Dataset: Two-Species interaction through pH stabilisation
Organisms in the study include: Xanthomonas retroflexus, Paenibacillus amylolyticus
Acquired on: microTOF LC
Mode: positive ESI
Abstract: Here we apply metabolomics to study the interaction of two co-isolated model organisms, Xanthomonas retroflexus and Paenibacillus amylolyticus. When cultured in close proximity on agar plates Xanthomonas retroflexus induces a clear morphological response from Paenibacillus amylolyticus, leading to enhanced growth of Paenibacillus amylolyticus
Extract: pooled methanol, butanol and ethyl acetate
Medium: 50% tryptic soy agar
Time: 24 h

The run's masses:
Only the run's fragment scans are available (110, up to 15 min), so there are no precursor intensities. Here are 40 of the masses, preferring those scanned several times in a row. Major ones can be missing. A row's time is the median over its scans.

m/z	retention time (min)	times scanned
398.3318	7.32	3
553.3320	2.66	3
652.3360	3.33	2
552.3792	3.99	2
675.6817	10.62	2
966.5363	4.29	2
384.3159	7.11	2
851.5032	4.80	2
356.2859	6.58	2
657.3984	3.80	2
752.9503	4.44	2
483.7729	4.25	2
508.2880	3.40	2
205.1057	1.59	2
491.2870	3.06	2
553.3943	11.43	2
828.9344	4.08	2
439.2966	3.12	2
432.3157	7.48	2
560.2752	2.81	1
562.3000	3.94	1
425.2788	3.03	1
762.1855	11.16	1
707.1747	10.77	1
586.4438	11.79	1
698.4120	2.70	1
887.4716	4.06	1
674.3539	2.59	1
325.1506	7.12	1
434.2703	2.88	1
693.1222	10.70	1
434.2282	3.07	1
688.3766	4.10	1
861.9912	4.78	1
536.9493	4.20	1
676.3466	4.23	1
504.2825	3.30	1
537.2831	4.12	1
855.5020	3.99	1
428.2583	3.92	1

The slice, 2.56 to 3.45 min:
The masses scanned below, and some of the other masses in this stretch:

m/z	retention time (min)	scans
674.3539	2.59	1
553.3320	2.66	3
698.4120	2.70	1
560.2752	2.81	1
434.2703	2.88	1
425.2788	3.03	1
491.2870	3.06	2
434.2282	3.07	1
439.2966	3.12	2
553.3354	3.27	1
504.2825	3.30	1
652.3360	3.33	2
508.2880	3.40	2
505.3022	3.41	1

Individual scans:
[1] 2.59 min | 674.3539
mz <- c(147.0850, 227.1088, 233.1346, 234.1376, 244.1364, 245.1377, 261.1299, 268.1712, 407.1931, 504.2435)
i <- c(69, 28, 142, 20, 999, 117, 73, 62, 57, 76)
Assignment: Likely formula C32H47N7O9 ([M+H]+, ion C32H48N7O9+). A better scan would help confirm this. Confidence 0.80.
Ranked candidates for C32H47N7O9 [M+H]+:
- CC(N)C(=O)NC(C(=O)N1CCCC1C(=O)NC(Cc1ccc(O)cc1)C(=O)N1CCCC1C(=O)NC(CCC(N)=O)C(=O)O)C(C)C 0.33
- none of these 0.67

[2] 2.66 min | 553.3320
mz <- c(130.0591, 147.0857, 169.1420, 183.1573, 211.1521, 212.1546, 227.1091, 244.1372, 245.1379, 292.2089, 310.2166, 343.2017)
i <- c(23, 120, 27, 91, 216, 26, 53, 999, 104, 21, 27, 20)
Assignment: Best ion formula, uncertain: C26H45N6O7+. Confidence 0.54.
Ranked candidates for C26H44N6O7 [M+H]+:
- CC(C)CC(N)C(=O)N1CCCC1C(=O)NC(C(=O)N1CCCC1C(=O)NC(CCC(N)=O)C(=O)O)C(C)C 0.22
- none of these 0.78
Peak assignments:
- 244.1372: C15H18NO2+

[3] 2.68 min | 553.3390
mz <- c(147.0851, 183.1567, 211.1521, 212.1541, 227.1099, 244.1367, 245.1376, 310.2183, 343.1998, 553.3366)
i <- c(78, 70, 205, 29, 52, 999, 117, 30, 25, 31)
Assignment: Best ion formula, uncertain: C26H45N6O7+. Confidence 0.54.
Ranked candidates for C26H44N6O7 [M+H]+:
- CC(C)CC(N)C(=O)N1CCCC1C(=O)NC(C(=O)N1CCCC1C(=O)NC(CCC(N)=O)C(=O)O)C(C)C 0.22
- none of these 0.78
Peak assignments:
- 244.1367: C15H18NO2+
- 553.3366: precursor

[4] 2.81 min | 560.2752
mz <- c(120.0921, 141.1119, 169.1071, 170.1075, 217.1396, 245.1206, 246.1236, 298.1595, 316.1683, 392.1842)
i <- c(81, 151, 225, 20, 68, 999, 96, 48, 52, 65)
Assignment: Tentatively CC(N)C(=O)N1CCCC1C(=O)NC(Cc1ccccc1)C(=O)N1CCCC1C(=O)NC(CCC(=O)O)C(=O)O or a related isomer (C27H37N5O8, [M+H]+). A better scan would help confirm this. Confidence 0.70.
Peak assignments:
- 245.1206: C15H17O3+

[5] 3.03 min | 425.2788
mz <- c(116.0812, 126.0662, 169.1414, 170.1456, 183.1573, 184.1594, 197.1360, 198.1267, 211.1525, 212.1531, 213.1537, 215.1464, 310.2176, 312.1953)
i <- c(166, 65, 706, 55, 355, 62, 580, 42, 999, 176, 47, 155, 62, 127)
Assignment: Composition C21H37N4O5+; not identified further. A better scan would help confirm this. Some main peaks are unassigned, so the spectrum may be mixed.

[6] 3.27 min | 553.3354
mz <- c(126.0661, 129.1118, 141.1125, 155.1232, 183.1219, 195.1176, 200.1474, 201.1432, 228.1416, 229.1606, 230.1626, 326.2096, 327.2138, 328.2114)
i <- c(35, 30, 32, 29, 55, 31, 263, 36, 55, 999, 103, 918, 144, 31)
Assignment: Tentatively CCC(C)C(NC(=O)C(N)CC(N)=O)C(=O)N1CCCC1C(=O)N1CCCC1C(=O)NC(CC(C)C)C(=O)O or a related isomer (C26H44N6O7, [M+H]+). Confidence 0.51. Likely class: Polypeptides.
Ranked candidates for C26H44N6O7 [M+H]+:
- CCC(C)C(NC(=O)C(N)CC(N)=O)C(=O)N1CCCC1C(=O)N1CCCC1C(=O)NC(CC(C)C)C(=O)O 0.09
- CCC(C)C(NC(=O)C1CCCN1C(=O)C1CCCN1C(=O)C(NC(=O)C(N)CC(N)=O)C(C)CC)C(=O)O (in silico) 0.06
- CC(C)CC(NC(=O)C1CCCN1C(=O)C1CCCN1C(=O)C(NC(=O)C(N)CCC(N)=O)C(C)C)C(=O)O (in silico) 0.05
- none of these 0.80
Peak assignments:
- 228.1416: C15H18NO+
- 229.1606: C16H21O+

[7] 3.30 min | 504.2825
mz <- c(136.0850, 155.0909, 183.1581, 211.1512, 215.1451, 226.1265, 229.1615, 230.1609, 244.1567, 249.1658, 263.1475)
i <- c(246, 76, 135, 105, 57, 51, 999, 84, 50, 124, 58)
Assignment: Best ion formula, uncertain: C25H38N5O6+. A better scan would help confirm this. Confidence 0.89.
Peak assignments:
- 211.1512: C16H19+
- 215.1451: C15H19O+
- 226.1265: C15H16NO+
- 229.1615: C16H21O+
- 230.1609: C9H20N5O2+
- 249.1658: C19H21+

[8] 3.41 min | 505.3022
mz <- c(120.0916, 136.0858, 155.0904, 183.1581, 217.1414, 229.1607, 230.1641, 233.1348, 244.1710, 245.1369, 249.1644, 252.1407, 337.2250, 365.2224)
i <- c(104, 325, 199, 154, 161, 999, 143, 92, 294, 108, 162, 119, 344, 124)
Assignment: Tentatively CCC(C)C(NC(=O)C1CCCN1C(=O)C(NC(=O)C(N)Cc1ccc(O)cc1)C(C)CC)C(=O)O or a related isomer (C26H40N4O6, [M+H]+). A better scan would help confirm this. Confidence 0.52.
Ranked candidates for C26H40N4O6 [M+H]+:
- CCC(C)C(NC(=O)C1CCCN1C(=O)C(NC(=O)C(N)Cc1ccc(O)cc1)C(C)CC)C(=O)O 0.31
- CCC(C)C(NC(=O)C1CCCN1C(=O)C(CC(C)C)NC(=O)C(N)Cc1ccc(O)cc1)C(=O)O (in silico) 0.03
- none of these 0.66
Peak assignments:
- 229.1607: C16H21O+
- 233.1348: C18H17+
- 244.1710: C16H22NO+
- 245.1369: C12H21O5+
- 249.1644: C19H21+
- 252.1407: C17H18NO+
- 337.2250: C17H29N4O3+

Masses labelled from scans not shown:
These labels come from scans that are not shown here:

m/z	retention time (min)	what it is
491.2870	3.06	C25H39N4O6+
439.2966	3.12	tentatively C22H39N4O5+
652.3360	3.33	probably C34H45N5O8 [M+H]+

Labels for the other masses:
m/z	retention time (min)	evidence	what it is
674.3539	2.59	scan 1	probably C32H47N7O9 [M+H]+
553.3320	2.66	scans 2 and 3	tentatively C26H45N6O7+
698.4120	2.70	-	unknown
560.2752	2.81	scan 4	tentatively CC(N)C(=O)N1CCCC1C(=O)NC(Cc1ccccc1)C(=O)N1CCCC1C(=O)NC(CCC(=O)O)C(=O)O or an isomer, C27H37N5O8 [M+H]+
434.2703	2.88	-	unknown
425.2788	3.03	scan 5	probably C21H37N4O5+ (the spectrum may be mixed)
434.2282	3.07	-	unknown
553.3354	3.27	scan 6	tentatively CCC(C)C(NC(=O)C(N)CC(N)=O)C(=O)N1CCCC1C(=O)N1CCCC1C(=O)NC(CC(C)C)C(=O)O or an isomer, C26H44N6O7 [M+H]+
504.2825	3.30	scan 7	tentatively C25H38N5O6+
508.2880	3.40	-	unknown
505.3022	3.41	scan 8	tentatively CCC(C)C(NC(=O)C1CCCN1C(=O)C(NC(=O)C(N)Cc1ccc(O)cc1)C(C)CC)C(=O)O or an isomer, C26H40N4O6 [M+H]+